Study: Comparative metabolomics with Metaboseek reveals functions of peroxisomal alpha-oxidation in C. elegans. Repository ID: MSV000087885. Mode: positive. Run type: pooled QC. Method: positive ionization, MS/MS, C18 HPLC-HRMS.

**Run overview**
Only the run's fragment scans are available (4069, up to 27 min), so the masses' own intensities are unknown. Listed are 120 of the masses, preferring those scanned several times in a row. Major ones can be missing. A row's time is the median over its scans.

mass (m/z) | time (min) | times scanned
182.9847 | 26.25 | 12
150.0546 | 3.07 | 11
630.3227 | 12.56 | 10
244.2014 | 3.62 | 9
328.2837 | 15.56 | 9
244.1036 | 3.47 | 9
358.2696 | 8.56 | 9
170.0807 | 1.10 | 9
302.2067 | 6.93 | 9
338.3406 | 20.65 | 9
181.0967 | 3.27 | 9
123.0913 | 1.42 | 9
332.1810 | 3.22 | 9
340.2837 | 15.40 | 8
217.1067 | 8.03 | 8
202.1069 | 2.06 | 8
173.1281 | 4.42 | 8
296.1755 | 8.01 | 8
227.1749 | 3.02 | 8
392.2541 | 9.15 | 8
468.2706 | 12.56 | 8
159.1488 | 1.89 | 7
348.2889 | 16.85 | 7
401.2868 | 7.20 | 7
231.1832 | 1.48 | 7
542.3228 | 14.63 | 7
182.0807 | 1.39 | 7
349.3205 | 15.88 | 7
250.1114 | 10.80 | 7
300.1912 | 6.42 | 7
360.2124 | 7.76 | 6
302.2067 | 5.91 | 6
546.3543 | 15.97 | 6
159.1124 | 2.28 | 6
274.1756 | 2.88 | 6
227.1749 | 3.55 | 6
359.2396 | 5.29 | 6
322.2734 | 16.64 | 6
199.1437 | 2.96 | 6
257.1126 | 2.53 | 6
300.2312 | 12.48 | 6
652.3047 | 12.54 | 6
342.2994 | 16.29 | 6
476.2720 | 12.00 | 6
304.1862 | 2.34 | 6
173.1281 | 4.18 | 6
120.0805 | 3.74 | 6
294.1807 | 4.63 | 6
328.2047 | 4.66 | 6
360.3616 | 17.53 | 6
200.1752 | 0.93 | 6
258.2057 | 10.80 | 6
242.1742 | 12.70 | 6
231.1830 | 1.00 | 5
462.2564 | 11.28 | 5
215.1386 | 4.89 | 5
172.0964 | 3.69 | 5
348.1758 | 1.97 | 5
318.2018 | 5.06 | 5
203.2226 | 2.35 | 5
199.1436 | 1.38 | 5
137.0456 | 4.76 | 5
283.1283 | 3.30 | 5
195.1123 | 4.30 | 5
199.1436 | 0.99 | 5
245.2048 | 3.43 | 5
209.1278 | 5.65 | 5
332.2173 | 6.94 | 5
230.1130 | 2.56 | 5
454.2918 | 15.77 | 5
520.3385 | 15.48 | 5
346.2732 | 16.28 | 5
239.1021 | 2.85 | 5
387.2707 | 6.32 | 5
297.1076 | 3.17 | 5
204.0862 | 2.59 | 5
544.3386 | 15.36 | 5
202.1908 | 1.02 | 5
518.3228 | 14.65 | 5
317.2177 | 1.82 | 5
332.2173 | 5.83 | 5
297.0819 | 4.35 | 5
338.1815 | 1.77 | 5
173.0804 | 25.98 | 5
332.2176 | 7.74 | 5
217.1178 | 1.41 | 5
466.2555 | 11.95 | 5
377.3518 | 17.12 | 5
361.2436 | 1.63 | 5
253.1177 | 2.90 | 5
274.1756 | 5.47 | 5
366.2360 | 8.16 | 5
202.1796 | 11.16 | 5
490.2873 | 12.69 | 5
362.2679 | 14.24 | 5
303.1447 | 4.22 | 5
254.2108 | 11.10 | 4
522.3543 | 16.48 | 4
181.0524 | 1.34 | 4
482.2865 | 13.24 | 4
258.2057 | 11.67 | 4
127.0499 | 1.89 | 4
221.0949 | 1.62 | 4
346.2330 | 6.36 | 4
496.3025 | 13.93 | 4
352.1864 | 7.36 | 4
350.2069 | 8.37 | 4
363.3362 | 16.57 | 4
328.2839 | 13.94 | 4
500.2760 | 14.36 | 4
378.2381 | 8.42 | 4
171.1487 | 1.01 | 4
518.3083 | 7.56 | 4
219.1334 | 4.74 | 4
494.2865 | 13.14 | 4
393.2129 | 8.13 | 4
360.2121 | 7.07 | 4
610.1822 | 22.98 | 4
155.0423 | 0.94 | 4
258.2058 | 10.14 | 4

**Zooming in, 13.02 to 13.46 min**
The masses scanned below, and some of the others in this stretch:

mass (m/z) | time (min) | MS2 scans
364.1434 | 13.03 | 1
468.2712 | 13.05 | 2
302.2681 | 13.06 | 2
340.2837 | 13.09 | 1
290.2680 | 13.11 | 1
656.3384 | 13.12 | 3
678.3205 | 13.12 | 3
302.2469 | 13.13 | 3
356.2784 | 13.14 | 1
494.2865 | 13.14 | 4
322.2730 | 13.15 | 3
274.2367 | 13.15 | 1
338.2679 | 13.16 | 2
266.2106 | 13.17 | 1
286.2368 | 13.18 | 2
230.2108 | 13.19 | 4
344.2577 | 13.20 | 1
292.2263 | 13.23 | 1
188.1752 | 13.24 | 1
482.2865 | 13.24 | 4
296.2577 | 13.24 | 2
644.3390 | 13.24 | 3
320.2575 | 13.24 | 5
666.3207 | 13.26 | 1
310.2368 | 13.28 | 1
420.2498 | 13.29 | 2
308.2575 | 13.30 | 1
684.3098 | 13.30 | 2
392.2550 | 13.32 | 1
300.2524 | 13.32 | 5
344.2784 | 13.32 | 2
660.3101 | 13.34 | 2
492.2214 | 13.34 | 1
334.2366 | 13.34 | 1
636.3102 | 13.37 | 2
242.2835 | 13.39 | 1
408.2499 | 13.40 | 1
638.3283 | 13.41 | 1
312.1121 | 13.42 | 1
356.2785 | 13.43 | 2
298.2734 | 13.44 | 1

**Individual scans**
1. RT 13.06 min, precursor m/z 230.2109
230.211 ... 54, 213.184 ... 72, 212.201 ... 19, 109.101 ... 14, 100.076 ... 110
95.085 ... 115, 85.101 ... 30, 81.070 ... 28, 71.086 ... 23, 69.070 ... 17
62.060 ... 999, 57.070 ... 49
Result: Peaks explained: 100.076 C5H10NO+, 95.085 C7H11+, 62.060 C2H8NO+. Tentatively N-(2-hydroxyethyl)undecanamide, CCCCCCCCCCC(=O)NCCO or a related isomer (C13H27NO2, [M+H]+). Estimated probability 0.51. Likely class: Organonitrogen compounds.

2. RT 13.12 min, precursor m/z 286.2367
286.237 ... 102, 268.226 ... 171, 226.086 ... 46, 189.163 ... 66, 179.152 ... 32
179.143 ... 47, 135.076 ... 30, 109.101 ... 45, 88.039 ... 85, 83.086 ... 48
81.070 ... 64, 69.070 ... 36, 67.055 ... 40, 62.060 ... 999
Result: Peaks explained: 268.226 C16H30NO2+, 189.163 C14H21+, 88.039 C3H6NO2+, 62.060 C2H8NO+. Ion C16H32NO3+, likely [M+H]+ of C16H31NO3; structure open. Estimated probability 0.95. Likely class: Organonitrogen compounds.

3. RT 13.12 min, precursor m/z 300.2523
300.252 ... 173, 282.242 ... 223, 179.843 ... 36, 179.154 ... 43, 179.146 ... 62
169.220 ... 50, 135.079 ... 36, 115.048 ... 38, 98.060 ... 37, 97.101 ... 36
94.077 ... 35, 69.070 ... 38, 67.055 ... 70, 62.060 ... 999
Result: Tentatively the lipid NAE 15:1;O (C17H33NO3, [M+H]+). Estimated probability 0.71.

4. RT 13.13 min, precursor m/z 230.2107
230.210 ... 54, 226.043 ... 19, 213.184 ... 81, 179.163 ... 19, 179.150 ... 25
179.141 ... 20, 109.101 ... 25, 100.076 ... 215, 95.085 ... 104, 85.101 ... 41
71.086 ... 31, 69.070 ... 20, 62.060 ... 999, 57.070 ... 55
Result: Fragments: 213.184 C13H25O2+, 100.076 C5H10NO+, 95.085 C7H11+, 85.101 C6H13+, 62.060 C2H8NO+, 57.070 C4H9+. Tentatively N-(2-hydroxyethyl)undecanamide, CCCCCCCCCCC(=O)NCCO or a related isomer (C13H27NO2, [M+H]+). Estimated probability 0.64. Likely class: Organonitrogen compounds.

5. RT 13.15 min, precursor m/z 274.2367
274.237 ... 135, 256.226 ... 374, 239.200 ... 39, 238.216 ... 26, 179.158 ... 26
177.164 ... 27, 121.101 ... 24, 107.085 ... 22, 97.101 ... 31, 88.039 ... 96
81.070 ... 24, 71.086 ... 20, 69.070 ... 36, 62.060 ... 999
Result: Ion C15H32NO3+, likely [M+H]+ of C15H31NO3; structure open. Estimated probability 0.96. Likely class: Organonitrogen compounds.
Ranked candidates for C15H31NO3 [M+H]+:
CCCCCCCCCCC(O)CC(=O)NCCO (in silico) 0.09
O=C(CCCCCCCCCCCCO)NCCO (in silico) 0.09
other 0.82

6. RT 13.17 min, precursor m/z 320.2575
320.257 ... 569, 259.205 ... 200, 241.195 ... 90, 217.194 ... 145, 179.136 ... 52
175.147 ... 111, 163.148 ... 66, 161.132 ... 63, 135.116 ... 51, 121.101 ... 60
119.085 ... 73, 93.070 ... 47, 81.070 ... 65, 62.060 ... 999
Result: Assigned product ions: 259.205 C18H27O+, 241.195 C18H25+, 217.194 C16H25+, 175.147 C13H19+, 119.085 C9H11+, 62.060 C2H8NO+. NAE 18:4, C20H33NO2, [M+H]+; N-acylethanolamine by its class-specific fragments.

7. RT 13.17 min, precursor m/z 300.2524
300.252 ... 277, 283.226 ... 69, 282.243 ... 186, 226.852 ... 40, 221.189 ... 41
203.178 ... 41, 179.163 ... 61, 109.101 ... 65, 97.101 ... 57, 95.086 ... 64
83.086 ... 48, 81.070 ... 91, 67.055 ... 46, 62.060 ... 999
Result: Tentatively the lipid NAE 15:1;O (C17H33NO3, [M+H]+). Estimated probability 0.71.

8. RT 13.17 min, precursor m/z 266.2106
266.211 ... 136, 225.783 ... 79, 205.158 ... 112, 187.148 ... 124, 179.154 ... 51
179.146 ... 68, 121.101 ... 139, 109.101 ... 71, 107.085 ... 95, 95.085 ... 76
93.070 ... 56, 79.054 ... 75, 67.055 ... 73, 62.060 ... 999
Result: Fragments are those of a N-acylethanolamine. Mass fits NAE 14:3, C16H27NO2, as [M+H]+. Double-bond position and branching are not determined.

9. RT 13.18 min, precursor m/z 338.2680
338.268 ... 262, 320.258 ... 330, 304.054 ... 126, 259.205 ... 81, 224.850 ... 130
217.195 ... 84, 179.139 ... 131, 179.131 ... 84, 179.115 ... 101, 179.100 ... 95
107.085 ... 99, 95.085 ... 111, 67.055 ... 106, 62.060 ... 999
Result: Ion C20H36NO3+, likely [M+H]+ of C20H35NO3; structure open. Estimated probability 0.94.

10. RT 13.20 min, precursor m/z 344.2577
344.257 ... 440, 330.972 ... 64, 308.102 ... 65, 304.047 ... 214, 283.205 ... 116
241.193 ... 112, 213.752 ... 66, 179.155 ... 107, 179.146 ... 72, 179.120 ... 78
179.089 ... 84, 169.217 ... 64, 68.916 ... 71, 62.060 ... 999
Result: Level 3: NAE 20:6 | C22H33NO2 | [M+H]+. The chain is known only by its carbons and double bonds.

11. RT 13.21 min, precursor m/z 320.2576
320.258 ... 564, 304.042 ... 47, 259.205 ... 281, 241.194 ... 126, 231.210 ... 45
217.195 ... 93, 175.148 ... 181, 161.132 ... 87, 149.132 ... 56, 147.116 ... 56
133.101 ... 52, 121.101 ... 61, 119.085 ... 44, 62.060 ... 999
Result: Assigned product ions: 259.205 C18H27O+, 241.194 C18H25+, 217.195 C16H25+, 175.148 C13H19+, 161.132 C12H17+, 62.060 C2H8NO+. Lipid: NAE 18:4 (C20H33NO2, [M+H]+).

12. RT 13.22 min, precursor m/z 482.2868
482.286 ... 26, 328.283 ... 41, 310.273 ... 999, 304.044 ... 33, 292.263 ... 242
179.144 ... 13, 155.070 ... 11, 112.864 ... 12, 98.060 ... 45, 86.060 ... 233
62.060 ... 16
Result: Fragments: 310.273 C19H36NO2+, 292.263 C19H34NO+, 98.060 C5H8NO+, 86.060 C4H8NO+. Tentative composition C22H45NO8P+. Estimated probability 0.65. Likely class: Glycerophospholipids.

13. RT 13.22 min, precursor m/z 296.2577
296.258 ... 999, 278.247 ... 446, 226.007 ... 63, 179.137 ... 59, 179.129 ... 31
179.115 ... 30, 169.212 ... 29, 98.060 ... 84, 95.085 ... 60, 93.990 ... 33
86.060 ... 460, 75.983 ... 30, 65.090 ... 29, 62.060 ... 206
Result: N-acylethanolamine; NAE 16:2; C18H33NO2; [M+H]+. The chain is known only by its carbons and double bonds.

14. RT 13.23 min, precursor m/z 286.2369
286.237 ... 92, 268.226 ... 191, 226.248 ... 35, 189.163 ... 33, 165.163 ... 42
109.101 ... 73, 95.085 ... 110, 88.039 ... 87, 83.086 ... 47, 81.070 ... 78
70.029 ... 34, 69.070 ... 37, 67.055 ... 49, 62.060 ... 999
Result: Fragments: 268.226 C16H30NO2+, 95.085 C7H11+, 62.060 C2H8NO+. Ion C16H32NO3+, likely [M+H]+ of C16H31NO3; structure open. Estimated probability 0.95. Likely class: Organonitrogen compounds.

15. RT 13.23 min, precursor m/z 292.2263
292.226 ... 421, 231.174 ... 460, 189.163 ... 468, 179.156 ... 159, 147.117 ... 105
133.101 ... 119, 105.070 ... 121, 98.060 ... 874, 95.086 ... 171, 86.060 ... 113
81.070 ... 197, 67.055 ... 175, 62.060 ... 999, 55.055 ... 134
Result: N-acylethanolamine; NAE 16:4; C18H29NO2; [M+H]+. Double-bond position and branching are not determined.

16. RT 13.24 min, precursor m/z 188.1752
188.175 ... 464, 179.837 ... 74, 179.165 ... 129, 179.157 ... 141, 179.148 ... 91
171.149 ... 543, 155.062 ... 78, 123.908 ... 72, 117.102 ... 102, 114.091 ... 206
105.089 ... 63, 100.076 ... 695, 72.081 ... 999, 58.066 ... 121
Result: Tentatively N1-Acetylspermidine, CC(=O)NCCCNCCCCN or a related isomer (C9H21N3O, [M+H]+). Estimated probability 0.68. Likely class: Carboximidic acids and derivatives.
Ranked candidates for C9H21N3O [M+H]+:
N1-Acetylspermidine, CC(=O)NCCCNCCCCN 0.34
other 0.66

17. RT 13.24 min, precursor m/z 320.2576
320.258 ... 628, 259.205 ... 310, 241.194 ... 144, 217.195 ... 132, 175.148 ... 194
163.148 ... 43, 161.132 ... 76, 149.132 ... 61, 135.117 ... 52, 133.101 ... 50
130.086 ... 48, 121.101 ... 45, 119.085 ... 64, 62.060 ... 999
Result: [M+H]+ of NAE 18:4, C20H33NO2 (rule-based lipid annotation).

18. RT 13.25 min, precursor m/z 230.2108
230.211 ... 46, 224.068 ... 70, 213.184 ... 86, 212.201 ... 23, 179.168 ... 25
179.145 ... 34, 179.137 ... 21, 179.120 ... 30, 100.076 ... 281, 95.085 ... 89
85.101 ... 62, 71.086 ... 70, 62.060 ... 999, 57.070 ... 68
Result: Tentatively N-(2-hydroxyethyl)undecanamide, CCCCCCCCCCC(=O)NCCO or a related isomer (C13H27NO2, [M+H]+). Estimated probability 0.63. Likely class: Organonitrogen compounds.

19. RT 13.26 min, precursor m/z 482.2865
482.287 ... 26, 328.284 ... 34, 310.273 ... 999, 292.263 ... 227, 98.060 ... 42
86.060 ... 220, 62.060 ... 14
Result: Assigned product ions: 310.273 C19H36NO2+, 292.263 C19H34NO+. Tentative composition C22H45NO8P+. Estimated probability 0.65. Likely class: Glycerophospholipids.

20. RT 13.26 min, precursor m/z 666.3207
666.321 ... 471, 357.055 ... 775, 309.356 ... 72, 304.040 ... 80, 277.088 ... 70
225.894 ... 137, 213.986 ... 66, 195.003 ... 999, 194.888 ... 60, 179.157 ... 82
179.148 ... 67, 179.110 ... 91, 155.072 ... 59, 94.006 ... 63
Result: Not annotated.

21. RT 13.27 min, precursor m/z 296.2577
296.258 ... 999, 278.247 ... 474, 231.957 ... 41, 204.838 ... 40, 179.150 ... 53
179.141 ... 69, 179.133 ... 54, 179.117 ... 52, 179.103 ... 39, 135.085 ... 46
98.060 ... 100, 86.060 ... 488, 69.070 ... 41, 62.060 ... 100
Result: Composition C18H34NO2+; not identified further. This scan alone may not settle the call. Estimated probability 0.97.

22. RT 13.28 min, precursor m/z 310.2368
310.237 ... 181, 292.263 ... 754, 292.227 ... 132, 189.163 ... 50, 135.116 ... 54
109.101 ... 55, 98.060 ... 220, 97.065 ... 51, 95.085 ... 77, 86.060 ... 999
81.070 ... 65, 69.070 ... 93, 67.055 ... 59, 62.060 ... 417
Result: Composition C18H32NO3+; not identified further. Estimated probability 0.96.

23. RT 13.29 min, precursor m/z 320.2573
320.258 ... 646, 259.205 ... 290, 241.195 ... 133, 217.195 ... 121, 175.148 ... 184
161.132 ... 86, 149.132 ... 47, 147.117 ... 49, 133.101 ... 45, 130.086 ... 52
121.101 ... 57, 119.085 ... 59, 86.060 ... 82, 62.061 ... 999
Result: Assigned product ions: 259.205 C18H27O+, 175.148 C13H19+, 62.061 C2H8NO+. Lipid: NAE 18:4 (C20H33NO2, [M+H]+).

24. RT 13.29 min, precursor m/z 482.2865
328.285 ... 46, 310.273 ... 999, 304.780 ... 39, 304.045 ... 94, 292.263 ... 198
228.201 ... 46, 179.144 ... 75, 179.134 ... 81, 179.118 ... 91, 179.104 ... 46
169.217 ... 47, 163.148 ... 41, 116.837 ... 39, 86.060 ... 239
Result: Tentative composition C22H45NO8P+. Estimated probability 0.65. Likely class: Glycerophospholipids.

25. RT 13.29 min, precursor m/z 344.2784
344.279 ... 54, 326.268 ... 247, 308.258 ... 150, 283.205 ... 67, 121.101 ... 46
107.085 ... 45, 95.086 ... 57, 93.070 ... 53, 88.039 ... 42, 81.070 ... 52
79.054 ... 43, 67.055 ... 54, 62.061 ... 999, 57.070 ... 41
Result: Fragment formulas: 326.268 C19H36NO3+, 308.258 C19H34NO2+, 95.086 C7H11+, 62.061 C2H8NO+. Composition C19H38NO4+; not identified further. Estimated probability 1.00.

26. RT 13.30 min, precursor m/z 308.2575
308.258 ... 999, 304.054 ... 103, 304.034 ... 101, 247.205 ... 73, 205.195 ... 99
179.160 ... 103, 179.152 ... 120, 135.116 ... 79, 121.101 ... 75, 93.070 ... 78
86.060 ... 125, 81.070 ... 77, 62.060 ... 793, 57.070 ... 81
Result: NAE 17:3, C19H33NO2, [M+H]+; N-acylethanolamine by its class-specific fragments.

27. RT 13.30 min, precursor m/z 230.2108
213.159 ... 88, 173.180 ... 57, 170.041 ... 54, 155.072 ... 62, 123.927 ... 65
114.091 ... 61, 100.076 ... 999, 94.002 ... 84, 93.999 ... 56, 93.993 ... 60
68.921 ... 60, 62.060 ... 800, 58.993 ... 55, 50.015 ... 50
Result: Fragments: 100.076 C5H10NO+, 62.060 C2H8NO+. Tentatively N-(2-hydroxyethyl)undecanamide, CCCCCCCCCCC(=O)NCCO or a related isomer (C13H27NO2, [M+H]+). Estimated probability 0.59. Likely class: Organonitrogen compounds.

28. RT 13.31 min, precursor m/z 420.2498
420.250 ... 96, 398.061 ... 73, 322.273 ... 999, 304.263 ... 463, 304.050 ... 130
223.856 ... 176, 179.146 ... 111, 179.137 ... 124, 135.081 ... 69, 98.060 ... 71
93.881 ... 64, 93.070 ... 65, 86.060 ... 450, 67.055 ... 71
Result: Losses from the precursor: H3PO4 to 322.273. By mass alone: 135.081 C9H11O+, 98.060 C5H8NO+, 93.070 C7H9+, 86.060 C4H8NO+, 67.055 C5H7+.

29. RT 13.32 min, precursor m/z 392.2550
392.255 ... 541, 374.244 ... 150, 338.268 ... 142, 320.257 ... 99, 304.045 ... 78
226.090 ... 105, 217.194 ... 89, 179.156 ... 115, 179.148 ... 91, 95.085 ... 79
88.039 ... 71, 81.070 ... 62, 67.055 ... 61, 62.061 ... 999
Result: Losses from the precursor: H2O to 374.244. By mass alone: 95.085 C7H11+, 88.039 C3H6NO2+, 81.070 C6H9+.

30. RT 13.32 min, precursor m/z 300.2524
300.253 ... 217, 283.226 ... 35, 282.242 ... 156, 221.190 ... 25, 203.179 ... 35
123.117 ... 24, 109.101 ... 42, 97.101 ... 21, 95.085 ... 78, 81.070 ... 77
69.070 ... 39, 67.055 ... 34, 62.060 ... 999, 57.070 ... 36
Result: Tentatively the lipid NAE 15:1;O (C17H33NO3, [M+H]+). Estimated probability 0.73.

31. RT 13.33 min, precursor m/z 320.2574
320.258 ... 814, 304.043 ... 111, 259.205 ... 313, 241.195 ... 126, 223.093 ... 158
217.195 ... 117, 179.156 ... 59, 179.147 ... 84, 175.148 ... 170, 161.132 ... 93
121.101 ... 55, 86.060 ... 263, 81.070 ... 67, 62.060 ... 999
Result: Assigned ions: 259.205 C18H27O+, 62.060 C2H8NO+. Level 3: NAE 18:4 | C20H33NO2 | [M+H]+. The chain is known only by its carbons and double bonds.

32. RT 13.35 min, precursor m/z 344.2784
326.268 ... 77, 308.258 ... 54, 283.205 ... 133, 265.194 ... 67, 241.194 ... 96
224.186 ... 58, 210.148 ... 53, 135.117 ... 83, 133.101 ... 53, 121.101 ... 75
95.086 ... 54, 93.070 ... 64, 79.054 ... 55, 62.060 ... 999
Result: Tentative composition C19H38NO4+. Estimated probability 0.59.

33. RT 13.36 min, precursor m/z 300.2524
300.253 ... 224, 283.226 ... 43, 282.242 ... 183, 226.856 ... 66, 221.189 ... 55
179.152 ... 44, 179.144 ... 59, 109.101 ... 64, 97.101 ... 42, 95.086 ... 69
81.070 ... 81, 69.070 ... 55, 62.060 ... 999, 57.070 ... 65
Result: Tentatively the lipid NAE 15:1;O (C17H33NO3, [M+H]+). Estimated probability 0.72.

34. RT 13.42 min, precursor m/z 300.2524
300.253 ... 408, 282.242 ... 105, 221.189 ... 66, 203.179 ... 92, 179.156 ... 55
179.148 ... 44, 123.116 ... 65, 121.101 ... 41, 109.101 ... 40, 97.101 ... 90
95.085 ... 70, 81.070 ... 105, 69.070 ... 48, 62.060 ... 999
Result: Fragment formulas: 282.242 C17H32NO2+, 203.179 C15H23+, 81.070 C6H9+, 62.060 C2H8NO+. Tentatively the lipid NAE 15:1;O (C17H33NO3, [M+H]+). Estimated probability 0.72.

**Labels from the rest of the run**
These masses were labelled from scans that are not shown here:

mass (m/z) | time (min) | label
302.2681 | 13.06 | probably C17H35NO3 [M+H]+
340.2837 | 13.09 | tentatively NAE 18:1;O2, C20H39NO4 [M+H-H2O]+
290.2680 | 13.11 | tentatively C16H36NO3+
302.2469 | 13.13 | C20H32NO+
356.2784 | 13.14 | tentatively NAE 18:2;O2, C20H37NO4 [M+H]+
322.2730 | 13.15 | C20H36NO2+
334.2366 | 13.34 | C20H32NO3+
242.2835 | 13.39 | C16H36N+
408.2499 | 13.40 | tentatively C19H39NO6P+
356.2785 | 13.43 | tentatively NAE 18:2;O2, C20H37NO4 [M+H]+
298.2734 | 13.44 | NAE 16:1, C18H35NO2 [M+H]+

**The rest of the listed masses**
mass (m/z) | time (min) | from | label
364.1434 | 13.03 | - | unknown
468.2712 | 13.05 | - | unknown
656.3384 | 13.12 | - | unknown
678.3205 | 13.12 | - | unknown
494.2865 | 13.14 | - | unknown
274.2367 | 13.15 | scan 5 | probably C15H31NO3 [M+H]+
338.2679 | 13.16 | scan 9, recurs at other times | probably C20H35NO3 [M+H]+ (perhaps background, or a peak's tail)
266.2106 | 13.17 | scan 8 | NAE 14:3, C16H27NO2 [M+H]+
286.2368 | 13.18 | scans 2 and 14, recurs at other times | probably C16H31NO3 [M+H]+ (perhaps background, or a peak's tail)
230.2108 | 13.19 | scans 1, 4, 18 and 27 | tentatively N-(2-hydroxyethyl)undecanamide or an isomer, C13H27NO2 [M+H]+
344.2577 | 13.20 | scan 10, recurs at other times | NAE 20:6, C22H33NO2 [M+H]+ (perhaps background, or a peak's tail)
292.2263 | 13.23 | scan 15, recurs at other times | NAE 16:4, C18H29NO2 [M+H]+ (perhaps background, or a peak's tail)
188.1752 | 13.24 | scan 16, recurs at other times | tentatively N1-Acetylspermidine or an isomer, C9H21N3O [M+H]+ (perhaps background, or a peak's tail)
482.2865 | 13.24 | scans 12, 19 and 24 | tentatively C22H45NO8P+
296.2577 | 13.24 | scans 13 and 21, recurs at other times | NAE 16:2, C18H33NO2 [M+H]+ (perhaps background, or a peak's tail)
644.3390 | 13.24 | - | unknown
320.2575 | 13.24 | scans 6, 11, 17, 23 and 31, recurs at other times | NAE 18:4, C20H33NO2 [M+H]+ (perhaps background, or a peak's tail)
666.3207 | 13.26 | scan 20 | unknown
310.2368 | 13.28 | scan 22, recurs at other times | C18H32NO3+ (perhaps background, or a peak's tail)
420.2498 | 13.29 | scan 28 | unknown
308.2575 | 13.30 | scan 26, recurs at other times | NAE 17:3, C19H33NO2 [M+H]+ (perhaps background, or a peak's tail)
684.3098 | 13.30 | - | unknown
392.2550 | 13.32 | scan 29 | unknown
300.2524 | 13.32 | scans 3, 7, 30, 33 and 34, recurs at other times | tentatively NAE 15:1;O, C17H33NO3 [M+H]+ (perhaps background, or a peak's tail)
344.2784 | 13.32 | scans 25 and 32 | C19H38NO4+
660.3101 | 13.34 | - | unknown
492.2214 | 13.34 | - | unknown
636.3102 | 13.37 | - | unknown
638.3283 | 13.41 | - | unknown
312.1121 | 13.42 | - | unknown